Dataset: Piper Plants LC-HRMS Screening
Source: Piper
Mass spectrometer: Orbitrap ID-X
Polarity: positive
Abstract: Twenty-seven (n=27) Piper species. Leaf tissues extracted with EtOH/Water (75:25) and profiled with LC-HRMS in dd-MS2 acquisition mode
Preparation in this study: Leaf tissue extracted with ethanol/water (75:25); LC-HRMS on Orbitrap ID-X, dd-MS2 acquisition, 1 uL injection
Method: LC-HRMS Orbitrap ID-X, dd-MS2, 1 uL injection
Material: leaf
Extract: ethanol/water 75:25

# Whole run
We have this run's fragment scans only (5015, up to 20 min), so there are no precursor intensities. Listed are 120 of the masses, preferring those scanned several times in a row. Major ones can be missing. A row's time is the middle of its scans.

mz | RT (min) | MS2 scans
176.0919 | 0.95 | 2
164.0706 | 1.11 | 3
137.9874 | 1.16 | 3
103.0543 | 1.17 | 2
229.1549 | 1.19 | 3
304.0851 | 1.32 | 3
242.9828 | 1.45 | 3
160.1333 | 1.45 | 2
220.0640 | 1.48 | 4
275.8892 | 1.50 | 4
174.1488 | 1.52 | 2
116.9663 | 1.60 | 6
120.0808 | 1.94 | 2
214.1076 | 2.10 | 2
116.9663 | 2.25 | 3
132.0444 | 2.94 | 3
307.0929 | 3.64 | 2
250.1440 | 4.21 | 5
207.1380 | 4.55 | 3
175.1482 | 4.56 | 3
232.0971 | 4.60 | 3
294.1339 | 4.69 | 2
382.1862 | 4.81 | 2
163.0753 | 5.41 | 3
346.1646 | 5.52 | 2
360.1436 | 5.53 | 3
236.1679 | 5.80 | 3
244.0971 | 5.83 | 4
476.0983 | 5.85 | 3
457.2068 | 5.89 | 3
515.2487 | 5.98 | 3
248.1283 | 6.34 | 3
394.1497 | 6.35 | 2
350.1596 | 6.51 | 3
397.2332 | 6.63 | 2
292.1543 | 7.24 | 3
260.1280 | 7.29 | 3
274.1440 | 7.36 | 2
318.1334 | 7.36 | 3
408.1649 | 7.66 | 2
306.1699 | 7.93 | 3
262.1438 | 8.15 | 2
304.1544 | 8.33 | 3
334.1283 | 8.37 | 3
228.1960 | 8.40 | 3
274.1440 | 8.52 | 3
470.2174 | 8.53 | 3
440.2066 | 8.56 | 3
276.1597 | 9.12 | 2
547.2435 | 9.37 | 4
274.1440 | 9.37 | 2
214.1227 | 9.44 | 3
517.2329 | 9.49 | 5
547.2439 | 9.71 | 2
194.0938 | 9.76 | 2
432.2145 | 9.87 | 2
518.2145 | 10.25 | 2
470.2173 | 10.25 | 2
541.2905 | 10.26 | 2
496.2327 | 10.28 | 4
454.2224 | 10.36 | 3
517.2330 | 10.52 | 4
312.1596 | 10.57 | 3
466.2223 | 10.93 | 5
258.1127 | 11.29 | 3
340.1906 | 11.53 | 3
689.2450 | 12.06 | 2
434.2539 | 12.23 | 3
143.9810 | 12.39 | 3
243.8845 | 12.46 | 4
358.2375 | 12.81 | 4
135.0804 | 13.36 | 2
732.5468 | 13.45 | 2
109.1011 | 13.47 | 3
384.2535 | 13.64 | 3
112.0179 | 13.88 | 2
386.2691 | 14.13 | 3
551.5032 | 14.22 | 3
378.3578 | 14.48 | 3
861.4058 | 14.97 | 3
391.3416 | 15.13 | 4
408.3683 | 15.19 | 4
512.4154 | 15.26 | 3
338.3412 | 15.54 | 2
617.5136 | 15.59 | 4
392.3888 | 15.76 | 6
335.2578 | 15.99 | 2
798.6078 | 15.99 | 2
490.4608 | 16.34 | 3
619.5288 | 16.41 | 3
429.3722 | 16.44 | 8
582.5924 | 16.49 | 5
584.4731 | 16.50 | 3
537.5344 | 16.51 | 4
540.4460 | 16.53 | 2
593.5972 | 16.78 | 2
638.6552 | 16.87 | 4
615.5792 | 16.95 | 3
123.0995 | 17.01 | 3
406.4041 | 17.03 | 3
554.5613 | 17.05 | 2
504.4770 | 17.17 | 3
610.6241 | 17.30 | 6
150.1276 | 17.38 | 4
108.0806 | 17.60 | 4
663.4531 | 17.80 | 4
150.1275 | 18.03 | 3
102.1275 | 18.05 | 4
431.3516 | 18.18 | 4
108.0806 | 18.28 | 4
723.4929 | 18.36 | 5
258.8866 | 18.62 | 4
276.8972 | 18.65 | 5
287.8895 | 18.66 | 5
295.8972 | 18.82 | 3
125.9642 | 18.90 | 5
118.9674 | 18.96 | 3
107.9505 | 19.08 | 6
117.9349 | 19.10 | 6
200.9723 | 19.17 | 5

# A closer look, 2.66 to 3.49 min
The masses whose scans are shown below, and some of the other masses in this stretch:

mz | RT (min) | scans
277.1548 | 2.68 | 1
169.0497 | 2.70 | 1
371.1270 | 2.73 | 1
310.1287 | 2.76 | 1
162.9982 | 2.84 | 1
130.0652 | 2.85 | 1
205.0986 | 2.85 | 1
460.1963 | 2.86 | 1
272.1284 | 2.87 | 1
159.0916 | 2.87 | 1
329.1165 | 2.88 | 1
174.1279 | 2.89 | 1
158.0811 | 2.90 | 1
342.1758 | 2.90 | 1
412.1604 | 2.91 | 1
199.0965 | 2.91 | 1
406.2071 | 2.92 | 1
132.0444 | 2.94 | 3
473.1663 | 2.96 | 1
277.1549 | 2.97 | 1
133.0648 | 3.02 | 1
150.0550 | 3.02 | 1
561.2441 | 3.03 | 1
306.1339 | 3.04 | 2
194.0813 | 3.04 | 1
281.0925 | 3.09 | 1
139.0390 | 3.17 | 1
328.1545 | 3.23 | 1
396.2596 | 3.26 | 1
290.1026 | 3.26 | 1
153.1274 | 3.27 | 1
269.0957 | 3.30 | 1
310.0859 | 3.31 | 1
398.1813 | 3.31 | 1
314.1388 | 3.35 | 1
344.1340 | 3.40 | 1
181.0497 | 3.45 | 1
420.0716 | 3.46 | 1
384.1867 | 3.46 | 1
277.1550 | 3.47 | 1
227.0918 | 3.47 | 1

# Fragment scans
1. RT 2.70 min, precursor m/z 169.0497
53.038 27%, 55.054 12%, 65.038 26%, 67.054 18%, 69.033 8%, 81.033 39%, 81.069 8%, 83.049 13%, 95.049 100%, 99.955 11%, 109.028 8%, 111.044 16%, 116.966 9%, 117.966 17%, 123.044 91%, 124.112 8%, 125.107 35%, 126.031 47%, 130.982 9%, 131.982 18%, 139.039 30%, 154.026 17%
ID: Ion formula C8H9O4+; adduct and structure open.
Peak formulas, by exact mass:
  53.038 C4H5+
  55.054 C4H7+
  65.038 C5H5+
  67.054 C5H7+
  69.033 C4H5O+
  81.033 C5H5O+ (C3H4O3 lost)
  81.069 C6H9+ (C2O4 lost)
  83.049 C5H7O+ (C3H2O3 lost)
  95.049 C6H7O+ (C2H2O3 lost)
  109.028 C6H5O2+ (C2H4O2 lost)
  111.044 C6H7O2+ (C2H2O2 lost)
  123.044 C7H7O2+ (CH2O2 lost)
  126.031 C6H6O3+•
  139.039 C7H7O3+ (CH2O lost)
  154.026 C7H6O4+•

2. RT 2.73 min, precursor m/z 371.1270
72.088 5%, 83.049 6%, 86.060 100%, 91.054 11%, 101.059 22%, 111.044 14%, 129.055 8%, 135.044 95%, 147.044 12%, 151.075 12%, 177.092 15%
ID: Ranked ion formulas (unconfirmed): C19H20ClN4O2+ 0.54; C16H23N2O6S+ 0.30. If right, neutral C19H19ClN4O2, [M+H]+. Assuming C19H20ClN4O2+: assigned ions: 177.092 C11H13O2+, 151.075 C9H11O2+, 147.044 C9H7O2+, 101.059 C5H9O2+, 91.054 C7H7+, 86.060 C4H8NO+, 83.049 C5H7O+. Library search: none.

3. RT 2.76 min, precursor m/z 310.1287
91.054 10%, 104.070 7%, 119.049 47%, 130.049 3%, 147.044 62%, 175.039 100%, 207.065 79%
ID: Ion formula C15H20NO6+; adduct and structure open. Class: Cinnamic acids and derivatives.
Peak formulas, by exact mass:
  91.054 C7H7+
  104.070 C4H10NO2+
  119.049 C8H7O+
  147.044 C9H7O2+
  175.039 C10H7O3+
  207.065 C11H11O4+

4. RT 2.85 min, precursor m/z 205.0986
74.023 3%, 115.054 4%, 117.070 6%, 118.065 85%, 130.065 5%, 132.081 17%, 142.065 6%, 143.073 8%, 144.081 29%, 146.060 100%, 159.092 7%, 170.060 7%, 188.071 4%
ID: By mass alone: 159.092 C10H11N2+, 144.081 C10H10N+, 142.065 C10H8N+, 132.081 C9H10N+, 118.065 C8H8N+, 117.070 C9H9+. No formula scored well. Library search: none.

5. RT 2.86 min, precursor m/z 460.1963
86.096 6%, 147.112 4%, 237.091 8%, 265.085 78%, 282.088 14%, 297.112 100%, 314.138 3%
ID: Best ion formula, uncertain: C24H30NO8+.
Peak formulas, by exact mass:
  86.096 C5H12N+
  237.091 C16H13O2+
  265.085 C17H13O3+
  282.088 C17H14O4+•
  297.112 C18H17O4+

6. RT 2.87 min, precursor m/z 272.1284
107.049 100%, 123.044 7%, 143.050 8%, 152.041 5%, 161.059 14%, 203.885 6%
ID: Ion formula C16H18NO3+; adduct and structure open.
Peak formulas, by exact mass:
  107.049 C7H7O+
  123.044 C7H7O2+
  143.050 C10H7O+
  161.059 C10H9O2+

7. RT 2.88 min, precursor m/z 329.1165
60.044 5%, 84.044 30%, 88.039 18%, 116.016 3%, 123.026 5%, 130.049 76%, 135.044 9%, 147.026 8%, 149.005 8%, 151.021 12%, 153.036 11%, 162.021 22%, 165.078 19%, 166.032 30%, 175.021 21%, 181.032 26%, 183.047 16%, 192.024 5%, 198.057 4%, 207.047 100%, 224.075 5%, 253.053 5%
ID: Ion C14H21N2O5S+, likely [M+H]+ of C14H20N2O5S; structure open. Class: Carboxylic acids and derivatives.
Peak formulas, by exact mass:
  60.044 C2H6NO+
  84.044 C4H6NO+
  88.039 C3H6NO2+
  123.026 C7H7S+
  130.049 C5H8NO3+
  135.044 C8H7O2+
  147.026 C9H7S+
  149.005 C8H5OS+
  151.021 C8H7OS+
  153.036 C8H9OS+
  162.021 C5H8NO3S+
  165.078 C9H11NO2+•
  166.032 C8H8NOS+
  175.021 C10H7OS+
  181.032 C9H9O2S+
  183.047 C9H11O2S+
  207.047 C11H11O2S+
  253.053 C12H13O4S+ (C2H8N2O lost)

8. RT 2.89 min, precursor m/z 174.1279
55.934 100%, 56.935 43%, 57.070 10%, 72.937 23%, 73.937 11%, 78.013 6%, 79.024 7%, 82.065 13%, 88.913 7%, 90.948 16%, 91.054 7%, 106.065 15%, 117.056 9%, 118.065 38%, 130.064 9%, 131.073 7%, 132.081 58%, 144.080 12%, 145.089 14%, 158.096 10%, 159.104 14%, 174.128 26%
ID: Ion C12H16N+, likely [M+H]+ of C12H15N; structure open.

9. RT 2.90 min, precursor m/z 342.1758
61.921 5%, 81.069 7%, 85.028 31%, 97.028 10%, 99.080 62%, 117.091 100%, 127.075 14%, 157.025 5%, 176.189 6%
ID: Ion C13H28NO9+, likely [M+NH4]+ of C13H24O9; structure open. Class: Fatty Acyls.
Peak formulas, by exact mass:
  81.069 C6H9+
  85.028 C4H5O2+
  97.028 C5H5O2+
  99.080 C6H11O+
  117.091 C6H13O2+
  127.075 C7H11O2+

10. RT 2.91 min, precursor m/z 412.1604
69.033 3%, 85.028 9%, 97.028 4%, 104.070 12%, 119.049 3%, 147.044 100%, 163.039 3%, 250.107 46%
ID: Ion formula C19H26NO9+; adduct and structure open. Class: Organooxygen compounds.
Peak formulas, by exact mass:
  85.028 C4H5O2+
  104.070 C4H10NO2+
  147.044 C9H7O2+
  250.107 C13H16NO4+

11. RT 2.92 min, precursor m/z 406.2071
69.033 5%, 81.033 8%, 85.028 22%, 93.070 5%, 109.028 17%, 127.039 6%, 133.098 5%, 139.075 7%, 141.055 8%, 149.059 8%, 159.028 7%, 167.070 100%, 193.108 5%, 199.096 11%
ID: Ion C18H32NO9+, likely [M+NH4]+ of C18H28O9; structure open.
Peak formulas, by exact mass:
  69.033 C4H5O+
  81.033 C5H5O+
  85.028 C4H5O2+
  93.070 C7H9+
  109.028 C6H5O2+
  127.039 C6H7O3+
  139.075 C8H11O2+
  141.055 C7H9O3+
  149.059 C9H9O2+
  159.028 C6H7O5+
  167.070 C9H11O3+
  199.096 C10H15O4+

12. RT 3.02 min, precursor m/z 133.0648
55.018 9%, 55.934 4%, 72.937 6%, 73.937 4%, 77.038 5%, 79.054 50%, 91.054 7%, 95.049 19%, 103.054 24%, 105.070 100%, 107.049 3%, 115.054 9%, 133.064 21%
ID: Ion C9H9O+, likely [M+H]+ of C9H8O; structure open.
Chance of each structure for C9H8O [M+H]+:
  6-methyl-1-benzofuran, Cc1ccc2ccoc2c1 0.04
  4-Methylbenzofuran, Cc1cccc2occc12 0.03
  5-methyl-1-benzofuran, Cc1ccc2occc2c1 0.03
  something else 0.90
Peak formulas, by exact mass:
  55.018 C3H3O+ (C6H6 lost)
  77.038 C6H5+ (C3H4O lost)
  79.054 C6H7+ (C3H2O lost)
  91.054 C7H7+ (C2H2O lost)
  95.049 C6H7O+ (C3H2 lost)
  103.054 C8H7+ (CH2O lost)
  105.070 C8H9+ (CO lost)
  115.054 C9H7+ (H2O lost)
  133.064 C9H9O+ (precursor)

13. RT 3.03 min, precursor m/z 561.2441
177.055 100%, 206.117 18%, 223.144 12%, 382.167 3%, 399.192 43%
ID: Ion formula C28H37N2O10+; adduct and structure open.
Peak formulas, by exact mass:
  177.055 C10H9O3+
  206.117 C12H16NO2+
  223.144 C12H19N2O2+
  399.192 C22H27N2O5+

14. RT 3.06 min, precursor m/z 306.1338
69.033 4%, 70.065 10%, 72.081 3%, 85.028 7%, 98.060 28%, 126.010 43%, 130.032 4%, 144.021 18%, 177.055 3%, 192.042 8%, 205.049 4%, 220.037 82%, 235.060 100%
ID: Tentatively COc1c(C=CC(=O)N2CCCC2)cc2c(c1OC)OCO2 or a related isomer (C16H19NO5, [M+H]+).
Chance of each structure for C16H19NO5 [M+H]+:
  COc1c(C=CC(=O)N2CCCC2)cc2c(c1OC)OCO2 0.22
  COc1cc(C=CC(=O)N2CCCC2)c(OC)c2c1OCO2 0.22
  something else 0.56
Peak formulas, by exact mass:
  70.065 C4H8N+
  85.028 C4H5O2+
  98.060 C5H8NO+
  205.049 C11H9O4+
  220.037 C11H8O5+•
  235.060 C12H11O5+ (C4H9N lost)

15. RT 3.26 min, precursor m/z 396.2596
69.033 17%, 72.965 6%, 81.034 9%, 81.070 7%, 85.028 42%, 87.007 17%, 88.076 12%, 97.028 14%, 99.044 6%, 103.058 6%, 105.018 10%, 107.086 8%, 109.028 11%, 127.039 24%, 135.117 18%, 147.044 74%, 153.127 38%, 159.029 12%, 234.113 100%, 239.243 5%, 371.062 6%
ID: Ion C18H38NO8+, likely [M+NH4]+ of C18H34O8; structure open. This scan alone may not settle the call.
Peak formulas, by exact mass:
  69.033 C4H5O+
  81.034 C5H5O+
  81.070 C6H9+
  85.028 C4H5O2+
  87.007 C3H3O3+
  97.028 C5H5O2+
  99.044 C5H7O2+
  105.018 C3H5O4+
  107.086 C8H11+
  109.028 C6H5O2+
  127.039 C6H7O3+
  135.117 C10H15+
  147.044 C9H7O2+
  153.127 C10H17O+
  159.029 C6H7O5+

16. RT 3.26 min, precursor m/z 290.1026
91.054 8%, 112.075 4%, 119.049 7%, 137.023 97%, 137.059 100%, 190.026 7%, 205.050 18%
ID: Ion formula C15H16NO5+; adduct and structure open.
Peak formulas, by exact mass:
  91.054 C7H7+
  119.049 C8H7O+
  137.023 C7H5O3+
  137.059 C8H9O2+
  205.050 C11H9O4+ (C4H7NO lost)

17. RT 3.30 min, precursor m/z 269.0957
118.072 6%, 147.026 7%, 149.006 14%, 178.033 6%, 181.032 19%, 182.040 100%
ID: Ranked ion formulas (unconfirmed): C12H17N2O3S+ 0.30. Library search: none.

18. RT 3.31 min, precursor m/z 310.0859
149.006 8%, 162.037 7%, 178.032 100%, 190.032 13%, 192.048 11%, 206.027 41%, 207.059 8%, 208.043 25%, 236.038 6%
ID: Ion C13H16N3O4S+, likely [M+H]+ of C13H15N3O4S; structure open.
Peak formulas, by exact mass:
  149.006 C8H5OS+
  162.037 C9H8NS+
  178.032 C9H8NOS+
  190.032 C10H8NOS+
  192.048 C10H10NOS+
  206.027 C10H8NO2S+
  207.059 C10H11N2OS+
  208.043 C10H10NO2S+
  236.038 C11H10NO3S+ (C2H6N2O lost)

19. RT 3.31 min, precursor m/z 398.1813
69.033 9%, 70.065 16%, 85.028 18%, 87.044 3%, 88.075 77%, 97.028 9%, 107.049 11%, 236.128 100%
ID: Ion C19H28NO8+, likely [M+H]+ of C19H27NO8; structure open.
Peak formulas, by exact mass:
  69.033 C4H5O+
  70.065 C4H8N+
  85.028 C4H5O2+
  88.075 C4H10NO+
  97.028 C5H5O2+
  107.049 C7H7O+
  236.128 C13H18NO3+

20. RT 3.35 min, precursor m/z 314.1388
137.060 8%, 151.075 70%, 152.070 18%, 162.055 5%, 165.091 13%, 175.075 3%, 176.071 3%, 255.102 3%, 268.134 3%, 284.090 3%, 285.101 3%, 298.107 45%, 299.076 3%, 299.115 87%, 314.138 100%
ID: Ion C18H20NO4+, likely [M+H]+ of C18H19NO4; structure open.
Peak formulas, by exact mass:
  137.060 C8H9O2+
  151.075 C9H11O2+
  152.070 C8H10NO2+
  162.055 C9H8NO2+
  165.091 C10H13O2+
  298.107 C17H16NO4+ (CH4 lost)
  299.115 C17H17NO4+•
  314.138 C18H20NO4+ (precursor)

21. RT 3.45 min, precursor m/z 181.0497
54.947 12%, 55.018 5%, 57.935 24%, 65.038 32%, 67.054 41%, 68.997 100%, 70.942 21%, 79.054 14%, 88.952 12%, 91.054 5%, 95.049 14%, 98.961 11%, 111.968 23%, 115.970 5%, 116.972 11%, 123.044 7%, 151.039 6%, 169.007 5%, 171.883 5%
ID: Ion formula C9H9O4+; adduct and structure open. May be an in-source fragment.
Peak formulas, by exact mass:
  55.018 C3H3O+
  65.038 C5H5+
  67.054 C5H7+
  68.997 C3HO2+
  79.054 C6H7+
  91.054 C7H7+ (C2H2O4 lost)
  95.049 C6H7O+ (C3H2O3 lost)
  123.044 C7H7O2+ (C2H2O2 lost)
  151.039 C8H7O3+ (CH2O lost)

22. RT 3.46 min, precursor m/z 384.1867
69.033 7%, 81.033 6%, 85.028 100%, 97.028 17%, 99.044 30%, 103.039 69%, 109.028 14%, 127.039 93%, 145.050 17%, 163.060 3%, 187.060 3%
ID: Ion C15H30NO10+, likely [M+NH4]+ of C15H26O10; structure open. Class: Saccharolipids.
Chance of each structure for C15H26O10 [M+NH4]+:
  CC(C)OC1OC(COC(=O)CC(C)(O)CC(=O)O)C(O)C(O)C1O 0.22
  CC(C)OC1OC(CO)C(OC(=O)CC(C)(O)CC(=O)O)C(O)C1O 0.13
  something else 0.65
Peak formulas, by exact mass:
  69.033 C4H5O+
  81.033 C5H5O+
  85.028 C4H5O2+
  97.028 C5H5O2+
  99.044 C5H7O2+
  103.039 C4H7O3+
  109.028 C6H5O2+
  127.039 C6H7O3+
  145.050 C6H9O4+

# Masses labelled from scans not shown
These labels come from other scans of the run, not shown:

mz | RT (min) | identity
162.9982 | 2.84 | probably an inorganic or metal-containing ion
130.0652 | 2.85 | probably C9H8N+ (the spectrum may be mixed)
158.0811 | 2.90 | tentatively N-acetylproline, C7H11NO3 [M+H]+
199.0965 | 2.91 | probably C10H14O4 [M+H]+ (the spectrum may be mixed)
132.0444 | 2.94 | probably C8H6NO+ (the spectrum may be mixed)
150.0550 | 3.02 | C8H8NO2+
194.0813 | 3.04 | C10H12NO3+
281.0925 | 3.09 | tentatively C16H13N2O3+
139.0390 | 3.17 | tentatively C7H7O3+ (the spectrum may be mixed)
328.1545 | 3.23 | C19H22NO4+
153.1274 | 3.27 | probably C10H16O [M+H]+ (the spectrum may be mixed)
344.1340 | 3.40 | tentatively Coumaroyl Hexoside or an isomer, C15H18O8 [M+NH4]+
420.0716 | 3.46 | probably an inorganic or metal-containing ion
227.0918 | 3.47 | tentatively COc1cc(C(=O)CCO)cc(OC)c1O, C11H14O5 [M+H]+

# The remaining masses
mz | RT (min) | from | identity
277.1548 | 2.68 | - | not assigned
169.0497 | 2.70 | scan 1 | C8H9O4+
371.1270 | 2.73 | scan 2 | not assigned
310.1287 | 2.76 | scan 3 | C15H20NO6+
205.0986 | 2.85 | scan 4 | not assigned
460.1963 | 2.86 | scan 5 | tentatively C24H30NO8+
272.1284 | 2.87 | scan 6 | C16H18NO3+
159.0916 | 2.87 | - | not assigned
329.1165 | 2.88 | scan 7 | probably C14H20N2O5S [M+H]+
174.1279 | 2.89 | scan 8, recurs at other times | probably C12H15N [M+H]+ (perhaps background, or a peak's tail)
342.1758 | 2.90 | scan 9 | probably C13H24O9 [M+NH4]+
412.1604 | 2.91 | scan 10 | C19H26NO9+
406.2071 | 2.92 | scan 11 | probably C18H28O9 [M+NH4]+
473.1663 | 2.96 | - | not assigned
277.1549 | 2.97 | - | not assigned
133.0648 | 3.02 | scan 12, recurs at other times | probably C9H8O [M+H]+ (perhaps background, or a peak's tail)
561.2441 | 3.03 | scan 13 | C28H37N2O10+
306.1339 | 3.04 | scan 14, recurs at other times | tentatively COc1c(C=CC(=O)N2CCCC2)cc2c(c1OC)OCO2 or an isomer, C16H19NO5 [M+H]+ (perhaps background, or a peak's tail)
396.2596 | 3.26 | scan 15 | probably C18H34O8 [M+NH4]+
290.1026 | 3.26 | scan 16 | C15H16NO5+
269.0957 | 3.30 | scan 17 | not assigned
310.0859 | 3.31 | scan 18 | probably C13H15N3O4S [M+H]+
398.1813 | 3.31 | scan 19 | probably C19H27NO8 [M+H]+
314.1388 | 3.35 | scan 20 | probably C18H19NO4 [M+H]+
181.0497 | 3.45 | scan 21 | C9H9O4+
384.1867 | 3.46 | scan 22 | probably C15H26O10 [M+NH4]+
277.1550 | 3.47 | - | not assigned